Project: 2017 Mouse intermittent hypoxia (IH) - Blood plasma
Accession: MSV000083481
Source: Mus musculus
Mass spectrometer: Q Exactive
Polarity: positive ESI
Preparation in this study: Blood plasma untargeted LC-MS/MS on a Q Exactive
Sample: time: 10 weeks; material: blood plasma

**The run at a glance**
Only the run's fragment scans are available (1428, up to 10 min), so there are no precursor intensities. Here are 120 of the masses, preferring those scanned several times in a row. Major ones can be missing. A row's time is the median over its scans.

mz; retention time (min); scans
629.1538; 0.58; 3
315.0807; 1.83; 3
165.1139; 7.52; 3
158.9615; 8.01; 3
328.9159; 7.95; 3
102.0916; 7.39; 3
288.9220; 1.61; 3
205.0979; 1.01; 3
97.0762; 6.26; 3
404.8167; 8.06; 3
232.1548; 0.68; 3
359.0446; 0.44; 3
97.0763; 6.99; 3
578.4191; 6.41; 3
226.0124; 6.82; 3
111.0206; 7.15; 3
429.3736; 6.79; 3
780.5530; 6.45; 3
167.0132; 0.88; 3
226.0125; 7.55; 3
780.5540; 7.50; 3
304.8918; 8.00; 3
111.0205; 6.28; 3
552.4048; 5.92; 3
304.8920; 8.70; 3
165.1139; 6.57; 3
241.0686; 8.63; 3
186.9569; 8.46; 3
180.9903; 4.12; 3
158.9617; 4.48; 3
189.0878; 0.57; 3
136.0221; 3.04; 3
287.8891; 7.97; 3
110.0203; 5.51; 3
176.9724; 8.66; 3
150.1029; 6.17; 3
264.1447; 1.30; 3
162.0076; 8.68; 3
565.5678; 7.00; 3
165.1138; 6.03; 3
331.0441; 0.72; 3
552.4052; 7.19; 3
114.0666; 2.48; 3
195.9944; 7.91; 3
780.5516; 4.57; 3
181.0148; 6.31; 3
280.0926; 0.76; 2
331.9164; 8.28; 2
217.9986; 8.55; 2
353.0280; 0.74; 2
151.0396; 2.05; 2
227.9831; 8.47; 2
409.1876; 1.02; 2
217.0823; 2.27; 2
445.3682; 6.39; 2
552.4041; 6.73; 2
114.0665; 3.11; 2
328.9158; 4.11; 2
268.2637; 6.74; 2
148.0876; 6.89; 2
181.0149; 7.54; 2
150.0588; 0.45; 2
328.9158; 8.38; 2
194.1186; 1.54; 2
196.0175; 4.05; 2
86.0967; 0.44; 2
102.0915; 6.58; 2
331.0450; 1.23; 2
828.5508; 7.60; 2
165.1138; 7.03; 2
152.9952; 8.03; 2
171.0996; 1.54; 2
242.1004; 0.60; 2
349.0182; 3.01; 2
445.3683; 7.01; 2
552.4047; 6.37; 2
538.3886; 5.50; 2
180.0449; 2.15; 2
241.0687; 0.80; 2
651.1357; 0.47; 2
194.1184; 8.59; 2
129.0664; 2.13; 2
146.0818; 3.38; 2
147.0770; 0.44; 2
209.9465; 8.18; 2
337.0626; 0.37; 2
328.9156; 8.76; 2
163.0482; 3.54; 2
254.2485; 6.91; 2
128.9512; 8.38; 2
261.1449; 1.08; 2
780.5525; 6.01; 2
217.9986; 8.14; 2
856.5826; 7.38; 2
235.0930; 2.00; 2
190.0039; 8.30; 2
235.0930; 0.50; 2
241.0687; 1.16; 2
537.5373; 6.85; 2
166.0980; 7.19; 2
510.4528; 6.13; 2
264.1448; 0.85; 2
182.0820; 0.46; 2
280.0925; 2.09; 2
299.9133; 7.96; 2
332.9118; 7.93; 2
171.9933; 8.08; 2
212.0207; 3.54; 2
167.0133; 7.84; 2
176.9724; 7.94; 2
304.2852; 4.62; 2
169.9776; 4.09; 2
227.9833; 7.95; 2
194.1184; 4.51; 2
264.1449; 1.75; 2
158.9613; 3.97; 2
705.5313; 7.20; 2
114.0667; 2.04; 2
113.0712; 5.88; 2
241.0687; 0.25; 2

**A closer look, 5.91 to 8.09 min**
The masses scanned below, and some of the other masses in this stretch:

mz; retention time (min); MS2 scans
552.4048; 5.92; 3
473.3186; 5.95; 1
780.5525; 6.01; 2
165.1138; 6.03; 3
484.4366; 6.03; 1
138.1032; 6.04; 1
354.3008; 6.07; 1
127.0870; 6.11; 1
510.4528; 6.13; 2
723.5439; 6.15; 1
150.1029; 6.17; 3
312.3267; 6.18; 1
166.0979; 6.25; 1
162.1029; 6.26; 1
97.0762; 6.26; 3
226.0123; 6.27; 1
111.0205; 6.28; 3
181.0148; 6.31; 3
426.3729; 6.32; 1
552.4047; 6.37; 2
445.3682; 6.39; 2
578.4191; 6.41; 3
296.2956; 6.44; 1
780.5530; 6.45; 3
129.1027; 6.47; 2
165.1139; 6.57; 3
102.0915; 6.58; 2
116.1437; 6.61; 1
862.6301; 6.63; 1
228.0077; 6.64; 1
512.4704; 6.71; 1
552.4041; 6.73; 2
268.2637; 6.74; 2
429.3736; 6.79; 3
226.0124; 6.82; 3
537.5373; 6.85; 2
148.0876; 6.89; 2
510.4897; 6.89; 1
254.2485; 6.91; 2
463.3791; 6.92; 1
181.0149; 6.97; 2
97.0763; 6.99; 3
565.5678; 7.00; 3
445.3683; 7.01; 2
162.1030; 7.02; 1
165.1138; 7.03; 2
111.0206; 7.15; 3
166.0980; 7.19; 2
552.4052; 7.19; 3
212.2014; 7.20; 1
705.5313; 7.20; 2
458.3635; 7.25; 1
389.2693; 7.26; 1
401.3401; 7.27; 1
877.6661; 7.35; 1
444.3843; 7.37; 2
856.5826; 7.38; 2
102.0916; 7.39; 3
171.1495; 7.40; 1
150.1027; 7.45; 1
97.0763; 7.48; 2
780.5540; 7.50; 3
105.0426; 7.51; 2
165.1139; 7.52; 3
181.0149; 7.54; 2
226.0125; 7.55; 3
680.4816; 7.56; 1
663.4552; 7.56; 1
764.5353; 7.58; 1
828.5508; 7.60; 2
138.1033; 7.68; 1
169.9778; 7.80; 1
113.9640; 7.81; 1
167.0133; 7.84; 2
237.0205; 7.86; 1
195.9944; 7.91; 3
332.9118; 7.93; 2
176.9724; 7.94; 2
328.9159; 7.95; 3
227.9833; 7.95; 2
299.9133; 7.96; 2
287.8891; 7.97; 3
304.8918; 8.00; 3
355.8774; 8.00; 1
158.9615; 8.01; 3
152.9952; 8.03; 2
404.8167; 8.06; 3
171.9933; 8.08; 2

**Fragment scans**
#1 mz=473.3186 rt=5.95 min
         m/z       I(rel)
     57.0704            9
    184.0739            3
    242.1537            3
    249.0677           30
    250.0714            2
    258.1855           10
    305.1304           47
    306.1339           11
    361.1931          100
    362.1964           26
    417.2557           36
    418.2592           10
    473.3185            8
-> Likely formula C29H45O3P ([M+H]+, ion C29H46O3P+). Likely class: Benzene and substituted derivatives.
Chance of each structure for C29H45O3P [M+H]+:
- 25% CC(C)(C)c1ccc(OP(C)(=O)Oc2ccc(C(C)(C)C)cc2C(C)(C)C)c(C(C)(C)C)c1
- 14% bis(2,4-ditert-butylphenyl) methyl phosphite, COP(Oc1ccc(C(C)(C)C)cc1C(C)(C)C)Oc1ccc(C(C)(C)C)cc1C(C)(C)C
- 11% Cc1cc(C(C)(C)C)c(OP(O)Oc2ccc(C(C)(C)C)cc2C(C)(C)C)c(C(C)(C)C)c1
- 50% not listed
Peaks:
- m/z 57.0704 C4H9+
- m/z 249.0677 C13H14O3P+
- m/z 305.1304 C17H22O3P+ loss of C12H24
- m/z 361.1931 C21H30O3P+ loss of C8H16
- m/z 417.2557 C25H38O3P+ loss of C4H8
- m/z 473.3185 C29H46O3P+ (precursor)

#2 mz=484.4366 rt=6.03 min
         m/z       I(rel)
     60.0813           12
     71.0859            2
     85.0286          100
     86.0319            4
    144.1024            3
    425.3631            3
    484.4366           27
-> Fragments are those of a acylcarnitine. Mass fits CAR 22:0, C29H57NO4, as [M+H]+.
Peaks:
- m/z 60.0813 C3H10N+
- m/z 85.0286 C4H5O2+
- m/z 484.4366 C29H58NO4+ (precursor)

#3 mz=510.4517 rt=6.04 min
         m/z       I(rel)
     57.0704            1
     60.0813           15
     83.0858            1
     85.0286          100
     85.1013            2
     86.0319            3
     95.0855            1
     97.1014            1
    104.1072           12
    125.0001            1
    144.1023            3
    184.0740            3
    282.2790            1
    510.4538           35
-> Ion formula C31H60NO4+; adduct and structure open. Likely class: Fatty Acyls.
Peaks:
- m/z 60.0813 C3H10N+
- m/z 85.0286 C4H5O2+
- m/z 104.1072 C5H14NO+
- m/z 510.4538 C31H60NO4+ (precursor)

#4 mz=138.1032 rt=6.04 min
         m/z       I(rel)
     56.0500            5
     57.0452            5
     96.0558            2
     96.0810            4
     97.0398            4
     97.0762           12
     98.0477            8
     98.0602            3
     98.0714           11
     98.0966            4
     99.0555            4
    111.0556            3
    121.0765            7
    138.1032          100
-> Ion formula C7H12N3+; adduct and structure open. This ion alone may not settle the call.
Peaks:
- m/z 56.0500 C3H6N+ loss of C4H6N2
- m/z 57.0452 C2H5N2+ loss of C5H7N
- m/z 96.0558 C4H6N3+ loss of C3H6
- m/z 96.0810 C6H10N+ loss of CH2N2
- m/z 97.0762 C5H9N2+ loss of C2H3N
- m/z 98.0714 C4H8N3+ loss of C3H4
- m/z 98.0966 C6H12N+ loss of CN2
- m/z 121.0765 C7H9N2+ loss of NH3
- m/z 138.1032 C7H12N3+ (precursor)

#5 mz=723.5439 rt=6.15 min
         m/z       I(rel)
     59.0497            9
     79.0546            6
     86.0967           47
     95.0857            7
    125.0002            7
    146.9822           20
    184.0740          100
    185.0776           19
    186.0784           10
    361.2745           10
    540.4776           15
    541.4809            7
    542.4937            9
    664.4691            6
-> Best ion formula, uncertain: C39H77N2NaO6P+.
Peaks:
- m/z 59.0497 C3H7O+
- m/z 79.0546 C6H7+
- m/z 86.0967 C5H12N+
- m/z 95.0857 C7H11+
- m/z 146.9822 C2H5NaO4P+
- m/z 664.4691 C36H68NNaO6P+ loss of C3H9N

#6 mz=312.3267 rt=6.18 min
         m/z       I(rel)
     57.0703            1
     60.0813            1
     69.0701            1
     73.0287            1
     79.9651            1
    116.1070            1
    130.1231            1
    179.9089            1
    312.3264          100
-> Ion formula C20H42NO+; adduct and structure open.
Chance of each structure for C20H41NO [M+H]+:
- 11% Icosanamide, CCCCCCCCCCCCCCCCCCCC(N)=O
- 6% 2,6-dimethyl-4-tetradecylmorpholine, CCCCCCCCCCCCCCN1CC(C)OC(C)C1
- 4% N,N-diethylhexadecanamide, CCCCCCCCCCCCCCCC(=O)N(CC)CC
- 79% not listed
Peaks:
- m/z 57.0703 C4H9+
- m/z 60.0813 C3H10N+
- m/z 69.0701 C5H9+
- m/z 116.1070 C6H14NO+ loss of C14H28
- m/z 130.1231 C7H16NO+ loss of C13H26
- m/z 312.3264 C20H42NO+ (precursor)

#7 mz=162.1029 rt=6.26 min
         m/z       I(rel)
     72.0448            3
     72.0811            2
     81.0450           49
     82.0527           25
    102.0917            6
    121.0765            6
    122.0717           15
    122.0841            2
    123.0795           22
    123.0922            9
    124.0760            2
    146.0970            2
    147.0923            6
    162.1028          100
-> Ion formula C9H12N3+; adduct and structure open.
Peaks:
- m/z 81.0450 C4H5N2+ loss of C5H7N
- m/z 121.0765 C7H9N2+ loss of C2H3N
- m/z 122.0717 C6H8N3+ loss of C3H4
- m/z 123.0795 C6H9N3+•
- m/z 123.0922 C7H11N2+ loss of C2HN
- m/z 162.1028 C9H12N3+ (precursor)

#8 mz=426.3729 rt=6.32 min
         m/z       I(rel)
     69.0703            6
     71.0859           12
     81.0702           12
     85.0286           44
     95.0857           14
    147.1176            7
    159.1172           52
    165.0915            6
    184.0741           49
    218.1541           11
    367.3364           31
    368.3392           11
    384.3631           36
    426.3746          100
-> Mass differences fit C2H2O to 384.3631. By mass alone: 159.1172 C12H15+, 147.1176 C11H15+, 95.0857 C7H11+, 85.0286 C4H5O2+, 81.0702 C6H9+, 71.0859 C5H11+, 69.0703 C5H9+.

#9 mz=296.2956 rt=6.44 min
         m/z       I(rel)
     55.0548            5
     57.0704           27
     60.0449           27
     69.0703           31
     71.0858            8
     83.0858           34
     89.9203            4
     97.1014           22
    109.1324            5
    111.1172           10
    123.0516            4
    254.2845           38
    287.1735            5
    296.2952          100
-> Ion formula C19H38NO+; adduct and structure open.
Peaks:
- m/z 55.0548 C4H7+
- m/z 57.0704 C4H9+
- m/z 60.0449 C2H6NO+
- m/z 69.0703 C5H9+
- m/z 71.0858 C5H11+
- m/z 83.0858 C6H11+
- m/z 97.1014 C7H13+ loss of C12H25NO
- m/z 111.1172 C8H15+ loss of C11H23NO
- m/z 254.2845 C17H36N+ loss of C2H2O
- m/z 296.2952 C19H38NO+ (precursor)

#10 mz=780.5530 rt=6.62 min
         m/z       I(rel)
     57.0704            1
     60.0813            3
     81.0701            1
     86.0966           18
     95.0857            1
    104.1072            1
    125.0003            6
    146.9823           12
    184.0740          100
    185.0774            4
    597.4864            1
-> Likely formula C44H78NO8P ([M+H]+, ion C44H79NO8P+). Likely class: Glycerophospholipids.
Peaks:
- m/z 86.0966 C5H12N+
- m/z 125.0003 C2H6O4P+
- m/z 184.0740 C5H15NO4P+

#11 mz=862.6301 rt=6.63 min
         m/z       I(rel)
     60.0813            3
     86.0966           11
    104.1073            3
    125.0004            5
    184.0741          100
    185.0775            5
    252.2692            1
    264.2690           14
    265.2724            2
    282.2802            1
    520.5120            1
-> phosphatidylcholine; PC 42:6; C50H88NO8P; [M+H]+.
Peaks:
- m/z 86.0966 C5H12N+
- m/z 125.0004 C2H6O4P+
- m/z 184.0741 C5H15NO4P+
- m/z 264.2690 C18H34N+

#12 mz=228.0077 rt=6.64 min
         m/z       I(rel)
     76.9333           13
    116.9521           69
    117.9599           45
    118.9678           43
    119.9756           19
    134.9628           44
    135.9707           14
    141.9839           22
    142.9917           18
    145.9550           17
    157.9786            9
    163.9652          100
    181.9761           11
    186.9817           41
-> Likely inorganic or metal-containing ion.

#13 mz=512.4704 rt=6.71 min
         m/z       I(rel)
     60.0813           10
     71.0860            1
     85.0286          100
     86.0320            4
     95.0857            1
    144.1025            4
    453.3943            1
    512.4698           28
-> CAR 24:0, C31H61NO4, [M+H]+; acylcarnitine by its class-specific fragments. Branching and the place of the chain on the backbone are not determined.
Peaks:
- m/z 60.0813 C3H10N+
- m/z 85.0286 C4H5O2+
- m/z 144.1025 C7H14NO2+
- m/z 512.4698 C31H62NO4+ (precursor)

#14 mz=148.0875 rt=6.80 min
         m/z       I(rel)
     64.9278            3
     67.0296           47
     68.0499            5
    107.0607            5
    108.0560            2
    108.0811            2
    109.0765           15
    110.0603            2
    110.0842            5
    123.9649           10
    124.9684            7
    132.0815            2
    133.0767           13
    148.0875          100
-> Ion formula C8H10N3+; adduct and structure open.
Peaks:
- m/z 67.0296 C3H3N2+ loss of C5H7N
- m/z 68.0499 C4H6N+ loss of C4H4N2
- m/z 107.0607 C6H7N2+ loss of C2H3N
- m/z 108.0560 C5H6N3+ loss of C3H4
- m/z 108.0811 C7H10N+ loss of CN2
- m/z 109.0765 C6H9N2+ loss of C2HN
- m/z 148.0875 C8H10N3+ (precursor)

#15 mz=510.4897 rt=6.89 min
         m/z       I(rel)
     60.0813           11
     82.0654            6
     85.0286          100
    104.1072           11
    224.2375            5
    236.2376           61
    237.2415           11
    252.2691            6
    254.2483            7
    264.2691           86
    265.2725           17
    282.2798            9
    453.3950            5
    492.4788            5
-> Cer 32:1;O2, C32H63NO3, [M+H]+; ceramide by its class-specific fragments.
Peaks:
- m/z 82.0654 C5H8N+
- m/z 85.0286 C4H5O2+
- m/z 224.2375 C15H30N+
- m/z 236.2376 C16H30N+
- m/z 252.2691 C17H34N+
- m/z 254.2483 C16H32NO+
- m/z 264.2691 C18H34N+
- m/z 282.2798 C18H36NO+
- m/z 492.4788 C32H62NO2+ loss of H2O

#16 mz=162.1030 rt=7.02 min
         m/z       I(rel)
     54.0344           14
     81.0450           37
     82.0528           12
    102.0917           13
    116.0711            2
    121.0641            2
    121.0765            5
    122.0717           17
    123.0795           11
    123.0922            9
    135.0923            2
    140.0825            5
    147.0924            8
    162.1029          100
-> Level 3: related to the [M+H-H2O]+ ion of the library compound, CCc1noc(C2CN=CNC2)n1, with +CH -N (-0.9952 Da). Ion formula C9H12N3+. Treat the relationship as a lead only.
Peaks:
- m/z 54.0344 C3H4N+ loss of C6H8N2
- m/z 81.0450 C4H5N2+ loss of C5H7N
- m/z 121.0765 C7H9N2+ loss of C2H3N
- m/z 122.0717 C6H8N3+ loss of C3H4
- m/z 123.0795 C6H9N3+•
- m/z 135.0923 C8H11N2+ loss of HCN
- m/z 162.1029 C9H12N3+ (precursor)

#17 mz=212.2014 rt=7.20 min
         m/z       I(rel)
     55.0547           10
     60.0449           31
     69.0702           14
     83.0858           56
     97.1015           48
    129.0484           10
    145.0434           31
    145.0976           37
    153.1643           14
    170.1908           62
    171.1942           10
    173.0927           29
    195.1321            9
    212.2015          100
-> Ion formula C13H26NO+; adduct and structure open.
Peaks:
- m/z 55.0547 C4H7+ loss of C9H19NO
- m/z 60.0449 C2H6NO+ loss of C11H20
- m/z 69.0702 C5H9+ loss of C8H17NO
- m/z 83.0858 C6H11+ loss of C7H15NO
- m/z 97.1015 C7H13+ loss of C6H13NO
- m/z 153.1643 C11H21+ loss of C2H5NO
- m/z 170.1908 C11H24N+ loss of C2H2O
- m/z 212.2015 C13H26NO+ (precursor)

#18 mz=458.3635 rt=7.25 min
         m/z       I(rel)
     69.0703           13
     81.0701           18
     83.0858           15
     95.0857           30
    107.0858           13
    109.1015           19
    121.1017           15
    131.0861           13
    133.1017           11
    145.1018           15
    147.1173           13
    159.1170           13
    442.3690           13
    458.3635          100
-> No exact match. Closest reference: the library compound, CC(C)CCCC(C)C1CCC2C3CC=C4CC(NC(CO)C(=O)O)CCC4(C)C3CCC12C ([M+H]+ 474.3942), shifted by -16.0313 (-CH4). That gives C29H47NO3 ([M+H]+). Treat the relationship as a lead only.
Peaks:
- m/z 69.0703 C5H9+
- m/z 81.0701 C6H9+
- m/z 83.0858 C6H11+
- m/z 95.0857 C7H11+
- m/z 107.0858 C8H11+
- m/z 109.1015 C8H13+
- m/z 121.1017 C9H13+
- m/z 131.0861 C10H11+
- m/z 133.1017 C10H13+
- m/z 145.1018 C11H13+
- m/z 147.1173 C11H15+
- m/z 159.1170 C12H15+
- m/z 458.3635 C29H48NO3+ (precursor)

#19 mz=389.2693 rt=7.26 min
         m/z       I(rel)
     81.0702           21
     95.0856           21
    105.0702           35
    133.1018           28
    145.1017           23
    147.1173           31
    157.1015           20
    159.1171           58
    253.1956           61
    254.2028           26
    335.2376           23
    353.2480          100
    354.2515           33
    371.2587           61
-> Ion formula C24H37O4+; adduct and structure open.
Peaks:
- m/z 81.0702 C6H9+
- m/z 95.0856 C7H11+
- m/z 105.0702 C8H9+
- m/z 133.1018 C10H13+
- m/z 145.1017 C11H13+
- m/z 147.1173 C11H15+
- m/z 157.1015 C12H13+
- m/z 159.1171 C12H15+
- m/z 253.1956 C19H25+ loss of C5H12O4
- m/z 254.2028 C19H26+•
- m/z 335.2376 C24H31O+ loss of 3 H2O
- m/z 353.2480 C24H33O2+ loss of 2 H2O
- m/z 371.2587 C24H35O3+ loss of H2O

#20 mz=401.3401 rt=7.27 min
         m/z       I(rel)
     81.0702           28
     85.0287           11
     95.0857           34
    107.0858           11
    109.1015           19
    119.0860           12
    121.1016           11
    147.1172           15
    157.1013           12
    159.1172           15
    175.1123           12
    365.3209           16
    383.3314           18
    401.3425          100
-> Ion formula C27H45O2+; adduct and structure open. Likely class: Steroids and steroid derivatives.
Peaks:
- m/z 81.0702 C6H9+
- m/z 85.0287 C4H5O2+
- m/z 95.0857 C7H11+
- m/z 107.0858 C8H11+
- m/z 109.1015 C8H13+
- m/z 119.0860 C9H11+
- m/z 121.1016 C9H13+
- m/z 147.1172 C11H15+
- m/z 157.1013 C12H13+
- m/z 159.1172 C12H15+
- m/z 175.1123 C12H15O+
- m/z 365.3209 C27H41+ loss of 2 H2O
- m/z 383.3314 C27H43O+ loss of H2O
- m/z 401.3425 C27H45O2+ (precursor)

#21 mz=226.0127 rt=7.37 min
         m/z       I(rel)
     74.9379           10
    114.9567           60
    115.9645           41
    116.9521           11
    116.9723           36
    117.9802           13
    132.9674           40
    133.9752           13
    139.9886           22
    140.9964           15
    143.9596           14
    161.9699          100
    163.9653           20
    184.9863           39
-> Likely inorganic or metal-containing ion.

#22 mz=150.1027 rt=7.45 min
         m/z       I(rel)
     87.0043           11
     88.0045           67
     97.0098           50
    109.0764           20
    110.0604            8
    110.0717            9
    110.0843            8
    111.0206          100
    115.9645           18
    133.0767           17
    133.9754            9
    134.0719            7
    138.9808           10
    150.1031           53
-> Best ion formula, uncertain: C8H12N3+. Possibly formed in the source. Much of the strong signal is not assigned to this ion.

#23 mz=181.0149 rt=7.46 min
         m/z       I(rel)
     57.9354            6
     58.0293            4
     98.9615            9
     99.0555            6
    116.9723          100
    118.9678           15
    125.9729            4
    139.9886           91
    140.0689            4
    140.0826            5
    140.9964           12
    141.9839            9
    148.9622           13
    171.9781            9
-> Likely inorganic or metal-containing ion.

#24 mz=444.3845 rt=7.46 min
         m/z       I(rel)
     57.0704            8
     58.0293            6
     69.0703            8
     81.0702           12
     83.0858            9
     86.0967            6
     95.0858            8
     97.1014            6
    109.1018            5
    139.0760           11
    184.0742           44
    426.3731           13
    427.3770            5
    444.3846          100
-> Mass differences fit H2O to 426.3731. By mass alone: 109.1018 C8H13+, 97.1014 C7H13+, 95.0858 C7H11+, 86.0967 C5H12N+, 83.0858 C6H11+, 81.0702 C6H9+, 69.0703 C5H9+, 58.0293 C2H4NO+, 57.0704 C4H9+.

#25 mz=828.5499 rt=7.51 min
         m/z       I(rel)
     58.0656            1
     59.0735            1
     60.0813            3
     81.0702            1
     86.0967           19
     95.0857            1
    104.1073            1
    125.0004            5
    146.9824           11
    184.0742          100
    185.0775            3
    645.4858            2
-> Probably PC 40:9, C48H78NO8P, as [M+H]+.
Peaks:
- m/z 86.0967 C5H12N+
- m/z 125.0004 C2H6O4P+
- m/z 184.0742 C5H15NO4P+

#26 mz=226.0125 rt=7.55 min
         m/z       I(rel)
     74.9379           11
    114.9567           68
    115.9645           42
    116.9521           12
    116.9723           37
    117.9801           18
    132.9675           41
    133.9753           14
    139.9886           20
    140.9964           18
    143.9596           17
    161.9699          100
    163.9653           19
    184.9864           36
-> Likely inorganic or metal-containing ion.

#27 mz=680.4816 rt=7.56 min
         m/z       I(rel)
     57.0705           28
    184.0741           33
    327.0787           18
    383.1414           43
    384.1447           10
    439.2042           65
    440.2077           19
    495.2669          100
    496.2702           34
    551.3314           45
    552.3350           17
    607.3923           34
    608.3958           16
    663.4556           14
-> Ion formula C42H67NO4P+; adduct and structure open. Likely class: Organic phosphoric acids and derivatives.
Peaks:
- m/z 57.0705 C4H9+
- m/z 184.0741 C5H15NO4P+
- m/z 327.0787 C18H16O4P+
- m/z 383.1414 C22H24O4P+
- m/z 439.2042 C26H32O4P+
- m/z 495.2669 C30H40O4P+ loss of C12H27N
- m/z 551.3314 C34H48O4P+ loss of C8H19N
- m/z 607.3923 C38H56O4P+ loss of C4H11N
- m/z 663.4556 C42H64O4P+ loss of NH3

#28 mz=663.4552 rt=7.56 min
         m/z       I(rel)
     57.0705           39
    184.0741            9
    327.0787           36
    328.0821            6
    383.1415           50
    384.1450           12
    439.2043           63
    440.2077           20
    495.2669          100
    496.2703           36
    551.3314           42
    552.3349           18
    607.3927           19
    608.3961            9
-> C42H63O4P, seen as [M+H]+. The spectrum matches Tris(2,4-di-tert-butylphenyl)phosphate, CC(C)(C)c1ccc(OP(=O)(Oc2ccc(C(C)(C)C)cc2C(C)(C)C)Oc2ccc(C(C)(C)C)cc2C(C)(C)C)c(C(C)(C)C)c1 (MSI level 2). Belongs to Organic acids and derivatives > Organic phosphoric acids and derivatives.
Peaks:
- m/z 327.0787 C18H16O4P+
- m/z 383.1415 C22H24O4P+
- m/z 439.2043 C26H32O4P+
- m/z 495.2669 C30H40O4P+ loss of C12H24
- m/z 551.3314 C34H48O4P+ loss of C8H16
- m/z 607.3927 C38H56O4P+ loss of C4H8

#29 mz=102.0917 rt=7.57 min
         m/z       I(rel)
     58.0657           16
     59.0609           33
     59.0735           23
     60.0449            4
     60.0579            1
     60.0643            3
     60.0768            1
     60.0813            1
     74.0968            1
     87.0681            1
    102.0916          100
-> Ion formula C5H12NO+; adduct and structure open.
Peaks:
- m/z 58.0657 C3H8N+ loss of C2H4O
- m/z 60.0449 C2H6NO+ loss of C3H6
- m/z 102.0916 C5H12NO+ (precursor)

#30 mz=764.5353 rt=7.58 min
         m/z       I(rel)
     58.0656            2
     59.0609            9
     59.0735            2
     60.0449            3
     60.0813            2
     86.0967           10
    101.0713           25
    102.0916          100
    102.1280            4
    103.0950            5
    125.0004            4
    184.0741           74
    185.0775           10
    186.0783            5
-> By mass alone: 101.0713 C4H9N2O+, 86.0967 C5H12N+, 59.0609 C2H7N2+.

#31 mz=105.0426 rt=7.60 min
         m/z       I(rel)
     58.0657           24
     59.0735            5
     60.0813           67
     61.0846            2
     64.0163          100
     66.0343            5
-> Best ion formula, uncertain: C4H6N2Na+. This scan alone may not settle the call.
Peaks:
- m/z 64.0163 C2H3NNa+ loss of C2H3N
- m/z 66.0343 C4H4N+ loss of H2NNa

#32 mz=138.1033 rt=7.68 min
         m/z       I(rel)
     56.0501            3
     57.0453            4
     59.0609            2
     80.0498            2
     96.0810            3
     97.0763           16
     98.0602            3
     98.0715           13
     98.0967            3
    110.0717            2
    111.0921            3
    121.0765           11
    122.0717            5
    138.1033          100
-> Ion formula C7H12N3+; adduct and structure open.
Peaks:
- m/z 56.0501 C3H6N+ loss of C4H6N2
- m/z 57.0453 C2H5N2+ loss of C5H7N
- m/z 59.0609 C2H7N2+ loss of C5H5N
- m/z 80.0498 C5H6N+ loss of C2H6N2
- m/z 96.0810 C6H10N+ loss of CH2N2
- m/z 97.0763 C5H9N2+ loss of C2H3N
- m/z 98.0715 C4H8N3+ loss of C3H4
- m/z 98.0967 C6H12N+ loss of CN2
- m/z 110.0717 C5H8N3+ loss of C2H4
- m/z 111.0921 C6H11N2+ loss of HCN
- m/z 121.0765 C7H9N2+ loss of NH3
- m/z 122.0717 C6H8N3+ loss of CH4
- m/z 138.1033 C7H12N3+ (precursor)

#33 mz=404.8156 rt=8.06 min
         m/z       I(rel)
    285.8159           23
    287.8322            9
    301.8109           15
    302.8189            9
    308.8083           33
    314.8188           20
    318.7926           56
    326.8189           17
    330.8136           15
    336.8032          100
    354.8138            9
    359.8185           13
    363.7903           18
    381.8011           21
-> Likely inorganic or metal-containing ion.

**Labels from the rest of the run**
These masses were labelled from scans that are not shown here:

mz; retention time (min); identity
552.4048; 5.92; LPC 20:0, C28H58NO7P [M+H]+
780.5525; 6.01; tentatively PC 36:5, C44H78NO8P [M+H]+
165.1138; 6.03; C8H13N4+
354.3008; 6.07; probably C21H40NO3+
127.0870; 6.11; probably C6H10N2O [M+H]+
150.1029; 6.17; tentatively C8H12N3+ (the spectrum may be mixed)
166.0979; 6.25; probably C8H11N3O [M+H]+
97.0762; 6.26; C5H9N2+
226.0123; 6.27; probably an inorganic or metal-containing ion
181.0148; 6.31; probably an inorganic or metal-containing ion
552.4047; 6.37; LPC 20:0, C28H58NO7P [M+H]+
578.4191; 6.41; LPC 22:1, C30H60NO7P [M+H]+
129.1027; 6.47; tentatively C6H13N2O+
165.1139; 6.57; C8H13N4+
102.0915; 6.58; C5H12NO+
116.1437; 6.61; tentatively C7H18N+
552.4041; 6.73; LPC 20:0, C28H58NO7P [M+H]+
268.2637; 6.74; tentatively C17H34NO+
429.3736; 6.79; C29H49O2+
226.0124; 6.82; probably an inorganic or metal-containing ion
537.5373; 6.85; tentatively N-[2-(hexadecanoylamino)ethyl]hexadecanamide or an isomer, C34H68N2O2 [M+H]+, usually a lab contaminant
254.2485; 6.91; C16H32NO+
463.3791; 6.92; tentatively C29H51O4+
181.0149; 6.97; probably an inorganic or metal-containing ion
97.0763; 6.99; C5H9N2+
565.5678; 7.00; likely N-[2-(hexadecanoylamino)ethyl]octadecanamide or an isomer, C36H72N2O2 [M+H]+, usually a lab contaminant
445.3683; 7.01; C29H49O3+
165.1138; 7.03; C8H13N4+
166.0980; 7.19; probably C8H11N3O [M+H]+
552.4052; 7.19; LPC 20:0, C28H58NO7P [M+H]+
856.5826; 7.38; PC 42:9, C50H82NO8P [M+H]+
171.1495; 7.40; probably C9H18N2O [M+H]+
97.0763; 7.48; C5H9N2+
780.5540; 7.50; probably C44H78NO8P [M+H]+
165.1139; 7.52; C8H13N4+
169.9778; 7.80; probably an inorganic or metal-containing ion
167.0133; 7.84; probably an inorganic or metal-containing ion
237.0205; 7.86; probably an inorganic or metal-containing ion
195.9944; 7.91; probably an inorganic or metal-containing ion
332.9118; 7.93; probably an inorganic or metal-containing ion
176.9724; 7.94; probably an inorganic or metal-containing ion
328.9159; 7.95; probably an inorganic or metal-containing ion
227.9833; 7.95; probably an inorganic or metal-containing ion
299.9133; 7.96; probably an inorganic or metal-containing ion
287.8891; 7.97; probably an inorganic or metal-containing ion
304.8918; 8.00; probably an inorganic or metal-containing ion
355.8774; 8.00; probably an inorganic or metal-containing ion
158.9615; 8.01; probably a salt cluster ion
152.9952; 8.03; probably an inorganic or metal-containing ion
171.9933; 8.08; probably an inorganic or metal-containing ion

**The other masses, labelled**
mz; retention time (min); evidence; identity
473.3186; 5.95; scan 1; probably C29H45O3P [M+H]+
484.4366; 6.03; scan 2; CAR 22:0, C29H57NO4 [M+H]+
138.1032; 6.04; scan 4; probably C7H12N3+
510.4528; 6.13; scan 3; C31H60NO4+
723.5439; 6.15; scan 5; tentatively C39H77N2NaO6P+
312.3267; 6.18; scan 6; C20H42NO+
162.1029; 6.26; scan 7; C9H12N3+
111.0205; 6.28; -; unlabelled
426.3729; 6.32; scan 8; unlabelled
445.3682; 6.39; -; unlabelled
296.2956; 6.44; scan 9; C19H38NO+
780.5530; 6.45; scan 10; probably C44H78NO8P [M+H]+
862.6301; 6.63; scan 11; PC 42:6, C50H88NO8P [M+H]+
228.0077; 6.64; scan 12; probably an inorganic or metal-containing ion
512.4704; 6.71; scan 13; CAR 24:0, C31H61NO4 [M+H]+
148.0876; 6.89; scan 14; C8H10N3+
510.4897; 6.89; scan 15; Cer 32:1;O2, C32H63NO3 [M+H]+
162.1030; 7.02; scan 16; C9H12N3+
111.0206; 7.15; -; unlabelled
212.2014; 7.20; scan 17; C13H26NO+
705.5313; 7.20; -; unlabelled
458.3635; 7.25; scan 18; probably C29H47NO3 [M+H]+
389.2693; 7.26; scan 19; C24H37O4+
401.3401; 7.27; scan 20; C27H45O2+
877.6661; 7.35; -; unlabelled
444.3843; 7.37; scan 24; unlabelled
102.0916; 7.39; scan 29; C5H12NO+
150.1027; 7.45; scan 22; tentatively C8H12N3+ (the spectrum may be mixed)
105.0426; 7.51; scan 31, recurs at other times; tentatively C4H6N2Na+ (perhaps background, or a peak's tail)
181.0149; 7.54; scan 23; probably an inorganic or metal-containing ion
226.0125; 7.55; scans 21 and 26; probably an inorganic or metal-containing ion
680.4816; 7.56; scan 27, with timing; probably [M+NH4]+ of the molecule that gives 663.4552 (putatively Tris(2,4-di-tert-butylphenyl)phosphate), usually a lab contaminant
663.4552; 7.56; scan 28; putatively Tris(2,4-di-tert-butylphenyl)phosphate, C42H63O4P [M+H]+, usually a lab contaminant
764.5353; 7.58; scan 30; unlabelled
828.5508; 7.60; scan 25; likely PC 40:9, C48H78NO8P [M+H]+
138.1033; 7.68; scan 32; C7H12N3+
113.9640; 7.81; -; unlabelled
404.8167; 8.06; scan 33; probably an inorganic or metal-containing ion

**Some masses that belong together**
- At 7.56 min, 2 masses probably come from one molecule, putatively Tris(2,4-di-tert-butylphenyl)phosphate (C42H63O4P), usually a lab contaminant: 663.4552 [M+H]+ and 680.4816 [M+NH4]+.